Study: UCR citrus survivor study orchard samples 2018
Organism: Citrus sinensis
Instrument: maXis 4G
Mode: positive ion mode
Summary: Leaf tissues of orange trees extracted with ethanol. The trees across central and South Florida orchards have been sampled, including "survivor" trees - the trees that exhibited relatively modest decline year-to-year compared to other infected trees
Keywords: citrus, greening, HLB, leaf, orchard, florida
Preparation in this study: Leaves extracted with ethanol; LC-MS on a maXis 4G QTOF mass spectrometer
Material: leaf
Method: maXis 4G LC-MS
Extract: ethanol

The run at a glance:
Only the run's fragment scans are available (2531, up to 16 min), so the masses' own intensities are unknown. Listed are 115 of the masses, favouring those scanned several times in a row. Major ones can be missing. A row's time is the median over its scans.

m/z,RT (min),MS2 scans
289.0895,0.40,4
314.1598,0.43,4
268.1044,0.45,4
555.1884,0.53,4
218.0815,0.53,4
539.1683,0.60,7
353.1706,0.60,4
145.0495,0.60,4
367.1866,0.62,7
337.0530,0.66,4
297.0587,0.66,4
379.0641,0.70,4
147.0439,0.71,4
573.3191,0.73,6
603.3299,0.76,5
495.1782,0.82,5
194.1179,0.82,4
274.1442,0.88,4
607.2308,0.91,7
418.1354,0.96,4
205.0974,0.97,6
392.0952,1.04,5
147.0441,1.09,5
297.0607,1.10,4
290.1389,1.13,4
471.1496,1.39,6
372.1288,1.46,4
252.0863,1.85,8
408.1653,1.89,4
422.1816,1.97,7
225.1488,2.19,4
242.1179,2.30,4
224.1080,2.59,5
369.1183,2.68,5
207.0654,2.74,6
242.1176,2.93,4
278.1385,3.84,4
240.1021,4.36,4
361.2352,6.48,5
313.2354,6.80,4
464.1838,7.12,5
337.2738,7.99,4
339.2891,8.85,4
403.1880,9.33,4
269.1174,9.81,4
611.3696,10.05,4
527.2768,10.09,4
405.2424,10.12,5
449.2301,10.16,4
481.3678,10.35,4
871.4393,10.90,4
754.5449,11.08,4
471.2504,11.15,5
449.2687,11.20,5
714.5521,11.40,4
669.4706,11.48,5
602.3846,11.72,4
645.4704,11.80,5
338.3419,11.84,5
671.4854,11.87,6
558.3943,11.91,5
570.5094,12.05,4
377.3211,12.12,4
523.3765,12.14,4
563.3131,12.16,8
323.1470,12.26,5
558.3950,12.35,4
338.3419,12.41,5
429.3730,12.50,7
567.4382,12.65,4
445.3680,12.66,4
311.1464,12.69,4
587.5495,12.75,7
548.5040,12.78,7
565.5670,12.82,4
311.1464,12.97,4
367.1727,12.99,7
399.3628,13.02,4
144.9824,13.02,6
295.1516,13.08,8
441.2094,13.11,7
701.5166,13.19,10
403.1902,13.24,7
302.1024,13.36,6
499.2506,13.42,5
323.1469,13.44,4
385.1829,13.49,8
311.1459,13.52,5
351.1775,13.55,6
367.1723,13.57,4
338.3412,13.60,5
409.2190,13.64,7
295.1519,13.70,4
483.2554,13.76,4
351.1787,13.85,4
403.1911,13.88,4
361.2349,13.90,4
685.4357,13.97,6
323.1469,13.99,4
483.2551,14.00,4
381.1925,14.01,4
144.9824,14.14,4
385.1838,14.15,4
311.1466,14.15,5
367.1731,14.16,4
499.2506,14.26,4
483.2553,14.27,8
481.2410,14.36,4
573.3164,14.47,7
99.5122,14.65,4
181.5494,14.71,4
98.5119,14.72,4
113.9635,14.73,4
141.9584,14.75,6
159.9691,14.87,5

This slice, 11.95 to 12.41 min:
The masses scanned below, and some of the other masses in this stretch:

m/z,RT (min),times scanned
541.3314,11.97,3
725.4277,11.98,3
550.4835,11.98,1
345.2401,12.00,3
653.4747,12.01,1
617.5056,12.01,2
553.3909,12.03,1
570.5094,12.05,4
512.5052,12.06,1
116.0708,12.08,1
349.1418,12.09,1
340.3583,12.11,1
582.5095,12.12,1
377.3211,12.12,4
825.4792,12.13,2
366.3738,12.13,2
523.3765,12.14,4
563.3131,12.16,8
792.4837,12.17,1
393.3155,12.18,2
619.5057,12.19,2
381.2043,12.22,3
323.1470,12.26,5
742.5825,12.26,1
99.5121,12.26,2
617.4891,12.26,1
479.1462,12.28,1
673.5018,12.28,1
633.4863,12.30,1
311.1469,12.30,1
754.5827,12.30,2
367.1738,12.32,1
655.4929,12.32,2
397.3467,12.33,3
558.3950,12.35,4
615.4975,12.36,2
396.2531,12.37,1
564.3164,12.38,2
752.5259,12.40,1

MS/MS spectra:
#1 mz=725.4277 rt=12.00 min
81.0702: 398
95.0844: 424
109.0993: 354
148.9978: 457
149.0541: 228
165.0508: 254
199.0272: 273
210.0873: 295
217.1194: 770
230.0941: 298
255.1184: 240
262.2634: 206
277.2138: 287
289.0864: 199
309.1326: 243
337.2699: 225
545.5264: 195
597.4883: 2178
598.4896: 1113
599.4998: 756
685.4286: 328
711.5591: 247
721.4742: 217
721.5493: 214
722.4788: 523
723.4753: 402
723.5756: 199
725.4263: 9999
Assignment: Ion formula probably C42H61O10+. This scan alone may not settle the call.

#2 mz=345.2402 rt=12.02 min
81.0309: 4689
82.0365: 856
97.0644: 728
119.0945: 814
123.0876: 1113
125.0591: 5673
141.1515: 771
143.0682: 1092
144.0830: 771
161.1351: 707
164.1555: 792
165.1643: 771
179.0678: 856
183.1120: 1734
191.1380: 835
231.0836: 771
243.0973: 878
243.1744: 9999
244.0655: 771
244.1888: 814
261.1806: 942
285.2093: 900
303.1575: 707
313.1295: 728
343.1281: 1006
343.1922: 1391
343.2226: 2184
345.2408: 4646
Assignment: Ion formula C22H33O3+; adduct and structure open. May be an in-source fragment.
Annotated peaks: 97.0644 C6H9O+; 125.0591 C7H9O2+; 165.1643 C12H21+; 243.1744 C17H23O+; 345.2408 C22H33O3+ precursor

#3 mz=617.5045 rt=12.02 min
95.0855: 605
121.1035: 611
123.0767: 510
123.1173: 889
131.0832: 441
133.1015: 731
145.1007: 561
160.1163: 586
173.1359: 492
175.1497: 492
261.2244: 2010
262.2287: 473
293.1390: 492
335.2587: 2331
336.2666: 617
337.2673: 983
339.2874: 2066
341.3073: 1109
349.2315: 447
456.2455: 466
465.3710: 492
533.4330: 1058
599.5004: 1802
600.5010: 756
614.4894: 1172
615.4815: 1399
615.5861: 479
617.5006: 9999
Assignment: By mass alone: 145.1007 C11H13+, 133.1015 C10H13+, 123.1173 C9H15+, 95.0855 C7H11+. No confident formula. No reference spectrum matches.

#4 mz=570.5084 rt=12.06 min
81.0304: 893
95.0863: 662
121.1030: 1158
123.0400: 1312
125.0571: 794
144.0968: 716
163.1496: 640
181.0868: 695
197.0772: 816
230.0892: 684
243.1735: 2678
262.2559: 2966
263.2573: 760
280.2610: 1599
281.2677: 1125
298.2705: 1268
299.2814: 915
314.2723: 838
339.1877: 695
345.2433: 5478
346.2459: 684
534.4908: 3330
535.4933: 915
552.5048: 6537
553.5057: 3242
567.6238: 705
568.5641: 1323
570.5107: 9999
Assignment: Ion formula C34H68NO5+; adduct and structure open.

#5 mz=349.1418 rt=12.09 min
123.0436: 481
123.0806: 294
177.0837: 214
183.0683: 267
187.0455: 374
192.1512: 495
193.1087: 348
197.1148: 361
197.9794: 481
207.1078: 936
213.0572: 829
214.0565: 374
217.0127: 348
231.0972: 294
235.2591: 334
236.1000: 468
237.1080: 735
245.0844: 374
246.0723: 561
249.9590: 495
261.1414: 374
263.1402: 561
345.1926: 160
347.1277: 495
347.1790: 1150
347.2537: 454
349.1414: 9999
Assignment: Ion formula C20H22NaO4+; adduct and structure open. Another ion of the same compound would help confirm this.

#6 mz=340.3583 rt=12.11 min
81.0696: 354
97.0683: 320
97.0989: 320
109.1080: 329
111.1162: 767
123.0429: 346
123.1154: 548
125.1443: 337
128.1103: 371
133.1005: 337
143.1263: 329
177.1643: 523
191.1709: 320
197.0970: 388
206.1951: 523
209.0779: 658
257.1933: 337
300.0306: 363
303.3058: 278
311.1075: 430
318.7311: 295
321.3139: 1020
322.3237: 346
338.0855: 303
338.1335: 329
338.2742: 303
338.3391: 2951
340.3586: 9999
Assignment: Ion formula C22H46NO+; adduct and structure open. This scan alone may not settle the call.

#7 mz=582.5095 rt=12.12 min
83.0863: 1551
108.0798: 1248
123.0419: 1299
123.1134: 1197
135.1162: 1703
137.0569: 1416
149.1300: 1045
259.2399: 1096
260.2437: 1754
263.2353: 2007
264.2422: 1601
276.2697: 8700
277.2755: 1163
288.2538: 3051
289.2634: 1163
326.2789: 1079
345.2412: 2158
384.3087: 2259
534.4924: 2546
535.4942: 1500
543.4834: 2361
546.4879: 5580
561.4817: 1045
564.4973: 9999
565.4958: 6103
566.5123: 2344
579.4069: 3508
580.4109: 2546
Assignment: Ion formula probably C35H68NO5+.
Annotated peaks: 83.0863 C6H11+; 108.0798 C7H10N+; 135.1162 C10H15+; 263.2353 C18H31O+; 276.2697 C19H34N+; 288.2538 C16H34NO3+; 384.3087 C22H42NO4+; 546.4879 C35H64NO3+ (loss of 2 H2O); 564.4973 C35H66NO4+ (loss of H2O)

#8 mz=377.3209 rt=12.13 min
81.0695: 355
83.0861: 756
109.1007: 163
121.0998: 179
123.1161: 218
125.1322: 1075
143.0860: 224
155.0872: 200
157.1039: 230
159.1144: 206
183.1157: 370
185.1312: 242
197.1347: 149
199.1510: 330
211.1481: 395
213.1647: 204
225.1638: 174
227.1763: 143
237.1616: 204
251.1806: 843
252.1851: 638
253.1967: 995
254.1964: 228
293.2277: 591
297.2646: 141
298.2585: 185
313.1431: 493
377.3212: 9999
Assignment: Ion formula C28H41+; adduct and structure open. Likely class: Steroids and steroid derivatives.
Chance of each structure: CC(C)C(C)C=CC(C)C1CCC2C3=CC=C4C=CCCC4(C)C3=CCC21C as [M+H]+: 0.10; 1alpha-hydroxyvitamin D2, C=C1C(=CC=C2CCCC3(C)C2CCC3C(C)C=CC(C)C(C)C)CC(O)CC1O as [M+H-2H2O]+: 0.03; something else: 0.87
Annotated peaks: 81.0695 C6H9+; 83.0861 C6H11+; 109.1007 C8H13+; 123.1161 C9H15+; 125.1322 C9H17+; 143.0860 C11H11+; 183.1157 C14H15+; 185.1312 C14H17+; 211.1481 C16H19+; 213.1647 C16H21+; 225.1638 C17H21+; 251.1806 C19H23+; 293.2277 C22H29+ (loss of C6H12); 377.3212 C28H41+ precursor

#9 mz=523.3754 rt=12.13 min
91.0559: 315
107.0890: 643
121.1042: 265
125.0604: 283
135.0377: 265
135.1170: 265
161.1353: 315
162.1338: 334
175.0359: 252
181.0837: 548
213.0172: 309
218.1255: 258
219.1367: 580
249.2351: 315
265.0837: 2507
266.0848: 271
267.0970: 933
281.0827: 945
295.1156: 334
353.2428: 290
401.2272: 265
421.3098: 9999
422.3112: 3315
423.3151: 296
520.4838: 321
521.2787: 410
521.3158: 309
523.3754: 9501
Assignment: Ion formula probably C32H52NaO4+.
Annotated peaks: 181.0837 C8H14NaO3+; 523.3754 C32H52NaO4+ precursor

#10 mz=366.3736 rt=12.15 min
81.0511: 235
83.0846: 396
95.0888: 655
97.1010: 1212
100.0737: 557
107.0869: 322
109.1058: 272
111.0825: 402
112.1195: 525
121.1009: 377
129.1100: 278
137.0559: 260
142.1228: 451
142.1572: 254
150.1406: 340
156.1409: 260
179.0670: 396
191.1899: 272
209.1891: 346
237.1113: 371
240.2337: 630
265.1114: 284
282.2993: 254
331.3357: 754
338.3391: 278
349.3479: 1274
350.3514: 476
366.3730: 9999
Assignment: Tentatively the lipid FA 24:1 amide (C24H47NO, [M+H]+).

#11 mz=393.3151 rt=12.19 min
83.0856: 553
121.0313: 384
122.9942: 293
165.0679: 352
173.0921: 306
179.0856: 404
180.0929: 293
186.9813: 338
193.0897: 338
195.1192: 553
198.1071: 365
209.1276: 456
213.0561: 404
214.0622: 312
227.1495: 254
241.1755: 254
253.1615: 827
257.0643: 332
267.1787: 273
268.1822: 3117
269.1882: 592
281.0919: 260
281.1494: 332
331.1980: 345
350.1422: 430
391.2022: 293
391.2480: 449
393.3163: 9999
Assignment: Ion formula probably C28H41O+. This scan alone may not settle the call.

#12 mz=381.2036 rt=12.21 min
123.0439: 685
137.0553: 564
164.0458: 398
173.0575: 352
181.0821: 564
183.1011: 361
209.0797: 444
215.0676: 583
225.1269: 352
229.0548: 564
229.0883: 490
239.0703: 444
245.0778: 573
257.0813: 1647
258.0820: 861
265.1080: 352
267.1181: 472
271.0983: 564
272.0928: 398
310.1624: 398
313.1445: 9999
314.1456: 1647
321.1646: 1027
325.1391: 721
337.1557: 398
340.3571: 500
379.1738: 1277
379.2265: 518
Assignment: Ion C22H30NaO4+, likely [M+Na]+ of C22H30O4; structure open.

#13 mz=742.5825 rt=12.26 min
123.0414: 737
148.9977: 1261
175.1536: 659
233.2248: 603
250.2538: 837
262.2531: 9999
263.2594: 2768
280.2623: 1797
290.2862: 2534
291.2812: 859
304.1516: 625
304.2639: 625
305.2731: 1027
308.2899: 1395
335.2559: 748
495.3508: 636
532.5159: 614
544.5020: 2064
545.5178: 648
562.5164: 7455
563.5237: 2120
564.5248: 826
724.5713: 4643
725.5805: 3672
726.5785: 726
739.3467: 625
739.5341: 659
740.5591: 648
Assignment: Ion C42H80NO9+, likely [M+H]+ of C42H79NO9; structure open.
Annotated peaks: 233.2248 C17H29+; 250.2538 C17H32N+; 262.2531 C18H32N+; 280.2623 C18H34NO+; 304.2639 C20H34NO+; 305.2731 C20H35NO+•; 335.2559 C21H35O3+; 495.3508 C25H51O9+; 544.5020 C40H64+•; 562.5164 C36H68NO3+; 724.5713 C42H78NO8+ (loss of H2O); 725.5805 C42H79NO8+•

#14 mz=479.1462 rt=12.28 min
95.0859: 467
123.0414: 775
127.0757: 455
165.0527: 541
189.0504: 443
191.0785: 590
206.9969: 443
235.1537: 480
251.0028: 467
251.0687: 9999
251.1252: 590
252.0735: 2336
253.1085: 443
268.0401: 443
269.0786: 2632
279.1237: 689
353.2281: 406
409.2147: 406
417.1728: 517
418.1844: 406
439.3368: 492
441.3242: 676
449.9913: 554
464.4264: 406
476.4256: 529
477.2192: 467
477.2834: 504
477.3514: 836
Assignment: Ion formula probably C28H24NaO6+. This scan alone may not settle the call.
Annotated peaks: 95.0859 C7H11+; 123.0414 C5H8NaO2+; 127.0757 C7H11O2+; 165.0527 C7H10NaO3+; 253.1085 C13H17O5+; 269.0786 C14H14NaO4+

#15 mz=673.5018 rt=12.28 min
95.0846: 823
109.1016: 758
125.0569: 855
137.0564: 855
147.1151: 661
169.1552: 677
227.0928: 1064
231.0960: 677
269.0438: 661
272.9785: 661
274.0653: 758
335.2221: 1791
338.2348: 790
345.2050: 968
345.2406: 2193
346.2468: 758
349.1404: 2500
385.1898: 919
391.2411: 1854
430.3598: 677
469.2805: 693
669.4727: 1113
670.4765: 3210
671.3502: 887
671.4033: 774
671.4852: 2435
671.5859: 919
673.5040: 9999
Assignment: By mass alone: 109.1016 C8H13+. No confident formula. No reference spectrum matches.

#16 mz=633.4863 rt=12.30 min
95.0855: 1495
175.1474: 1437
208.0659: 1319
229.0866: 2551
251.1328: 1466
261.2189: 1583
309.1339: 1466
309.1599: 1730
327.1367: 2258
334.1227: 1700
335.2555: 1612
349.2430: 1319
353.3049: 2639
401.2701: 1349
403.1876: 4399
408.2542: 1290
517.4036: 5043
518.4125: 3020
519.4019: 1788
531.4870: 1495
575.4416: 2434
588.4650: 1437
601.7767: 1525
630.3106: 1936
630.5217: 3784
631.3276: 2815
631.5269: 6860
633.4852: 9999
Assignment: Mass differences fit CH3NO to 588.4650. By mass alone: 95.0855 C7H11+. No confident formula. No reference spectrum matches.

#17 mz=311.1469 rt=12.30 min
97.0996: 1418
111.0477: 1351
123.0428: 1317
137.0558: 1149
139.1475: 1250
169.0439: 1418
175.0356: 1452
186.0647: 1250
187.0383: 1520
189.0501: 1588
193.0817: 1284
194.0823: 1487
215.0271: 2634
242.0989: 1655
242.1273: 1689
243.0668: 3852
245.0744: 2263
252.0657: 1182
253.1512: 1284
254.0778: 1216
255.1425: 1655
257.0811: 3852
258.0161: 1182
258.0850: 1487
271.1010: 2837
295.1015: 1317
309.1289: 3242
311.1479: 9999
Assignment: By mass alone: 139.1475 C10H19+. No confident formula. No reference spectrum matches.

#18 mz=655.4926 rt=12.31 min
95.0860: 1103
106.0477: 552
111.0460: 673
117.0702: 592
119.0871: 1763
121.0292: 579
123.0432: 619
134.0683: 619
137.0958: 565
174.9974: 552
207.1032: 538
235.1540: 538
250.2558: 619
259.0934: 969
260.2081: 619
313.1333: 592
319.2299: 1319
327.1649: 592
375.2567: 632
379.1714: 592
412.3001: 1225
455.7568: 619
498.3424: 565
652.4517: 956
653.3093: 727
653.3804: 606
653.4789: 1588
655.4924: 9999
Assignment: Ion formula probably C41H67O6+.

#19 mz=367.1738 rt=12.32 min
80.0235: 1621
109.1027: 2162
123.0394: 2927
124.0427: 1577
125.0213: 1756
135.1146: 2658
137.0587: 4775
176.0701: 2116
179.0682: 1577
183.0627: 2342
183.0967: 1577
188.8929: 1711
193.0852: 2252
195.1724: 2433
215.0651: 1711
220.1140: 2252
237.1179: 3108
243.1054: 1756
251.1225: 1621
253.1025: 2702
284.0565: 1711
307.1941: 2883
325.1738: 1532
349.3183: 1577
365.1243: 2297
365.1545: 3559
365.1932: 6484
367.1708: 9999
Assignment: By mass alone: 80.0235 C3H2N3+. No confident formula. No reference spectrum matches.

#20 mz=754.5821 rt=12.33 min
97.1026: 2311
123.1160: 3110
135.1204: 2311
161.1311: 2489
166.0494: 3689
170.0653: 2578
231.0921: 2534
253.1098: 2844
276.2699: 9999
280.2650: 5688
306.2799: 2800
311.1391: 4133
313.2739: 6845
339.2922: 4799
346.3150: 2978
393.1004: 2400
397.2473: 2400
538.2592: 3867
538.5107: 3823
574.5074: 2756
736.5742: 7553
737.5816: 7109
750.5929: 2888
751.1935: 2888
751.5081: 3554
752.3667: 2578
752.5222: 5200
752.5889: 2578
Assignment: Tentatively the lipid HexCer 37:3;O3 (C43H79NO9, [M+H]+).
Annotated peaks: 123.1160 C9H15+; 166.0494 C8H8NO3+; 170.0653 C4H12NO6+; 253.1098 C16H15NO2+•; 276.2699 C19H34N+; 280.2650 C18H34NO+; 306.2799 C20H36NO+; 313.2739 C19H37O3+; 339.2922 C24H37N+•; 397.2473 C21H35NO6+•; 538.5107 C38H66O+•; 574.5074 C33H68NO6+; 736.5742 C43H78NO8+ (loss of H2O); 737.5816 C43H79NO8+•

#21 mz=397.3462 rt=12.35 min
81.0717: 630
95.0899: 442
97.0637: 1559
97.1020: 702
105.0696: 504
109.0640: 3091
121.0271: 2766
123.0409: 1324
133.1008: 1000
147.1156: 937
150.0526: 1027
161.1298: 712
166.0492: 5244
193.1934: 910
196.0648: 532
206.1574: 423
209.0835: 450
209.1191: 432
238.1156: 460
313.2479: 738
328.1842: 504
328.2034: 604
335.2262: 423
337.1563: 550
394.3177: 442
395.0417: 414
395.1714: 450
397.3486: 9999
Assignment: Ion formula probably C28H45O+. This scan alone may not settle the call.

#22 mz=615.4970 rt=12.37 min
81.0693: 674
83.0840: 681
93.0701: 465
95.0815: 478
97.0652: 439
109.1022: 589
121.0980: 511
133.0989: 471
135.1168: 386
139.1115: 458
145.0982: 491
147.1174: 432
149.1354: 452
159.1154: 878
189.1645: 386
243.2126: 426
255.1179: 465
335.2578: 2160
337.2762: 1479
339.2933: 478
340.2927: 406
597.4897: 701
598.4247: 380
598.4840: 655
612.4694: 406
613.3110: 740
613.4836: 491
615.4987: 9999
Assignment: Ion formula probably C39H67O5+.

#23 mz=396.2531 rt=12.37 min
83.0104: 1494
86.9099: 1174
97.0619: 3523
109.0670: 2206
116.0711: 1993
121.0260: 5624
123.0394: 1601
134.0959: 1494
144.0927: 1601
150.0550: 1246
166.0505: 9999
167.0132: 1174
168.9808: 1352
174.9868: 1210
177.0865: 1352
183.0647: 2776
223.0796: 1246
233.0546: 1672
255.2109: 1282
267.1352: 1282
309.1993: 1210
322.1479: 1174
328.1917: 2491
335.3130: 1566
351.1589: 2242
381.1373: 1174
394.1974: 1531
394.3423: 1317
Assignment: Mass differences fit C5H8 to 328.1917. By mass alone: 134.0959 C9H12N+, 116.0711 C5H10NO2+. No confident formula. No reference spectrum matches.

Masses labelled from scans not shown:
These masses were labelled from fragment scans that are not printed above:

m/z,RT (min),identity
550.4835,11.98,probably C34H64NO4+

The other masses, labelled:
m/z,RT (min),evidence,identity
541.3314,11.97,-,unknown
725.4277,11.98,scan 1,tentatively C42H61O10+
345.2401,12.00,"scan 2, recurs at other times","probably C22H33O3+ (perhaps background, or a peak's tail)"
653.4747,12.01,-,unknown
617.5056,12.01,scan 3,unknown
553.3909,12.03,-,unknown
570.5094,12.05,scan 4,probably C34H68NO5+
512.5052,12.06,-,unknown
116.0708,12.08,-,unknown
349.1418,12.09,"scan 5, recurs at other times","probably C20H22NaO4+ (perhaps background, or a peak's tail)"
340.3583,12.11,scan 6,probably C22H46NO+
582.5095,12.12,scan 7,tentatively C35H68NO5+
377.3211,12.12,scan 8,C28H41+
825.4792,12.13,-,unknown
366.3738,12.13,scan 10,"tentatively FA 24:1 amide, C24H47NO [M+H]+, usually a lab contaminant"
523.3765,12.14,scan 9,tentatively C32H52NaO4+
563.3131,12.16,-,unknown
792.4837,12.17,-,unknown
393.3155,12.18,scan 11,tentatively C28H41O+
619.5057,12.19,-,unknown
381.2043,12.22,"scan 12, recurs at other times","probably C22H30O4 [M+Na]+ (perhaps background, or a peak's tail)"
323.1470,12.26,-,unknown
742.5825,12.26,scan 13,probably C42H79NO9 [M+H]+
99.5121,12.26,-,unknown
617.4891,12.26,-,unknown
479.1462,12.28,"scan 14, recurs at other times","tentatively C28H24NaO6+ (perhaps background, or a peak's tail)"
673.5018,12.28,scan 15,unknown
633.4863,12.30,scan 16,unknown
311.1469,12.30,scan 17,unknown
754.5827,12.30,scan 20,"tentatively HexCer 37:3;O3, C43H79NO9 [M+H]+"
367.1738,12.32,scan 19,unknown
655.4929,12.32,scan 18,tentatively C41H67O6+
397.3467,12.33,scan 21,tentatively C28H45O+
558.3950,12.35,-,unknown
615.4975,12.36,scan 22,tentatively C39H67O5+
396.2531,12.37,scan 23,unknown
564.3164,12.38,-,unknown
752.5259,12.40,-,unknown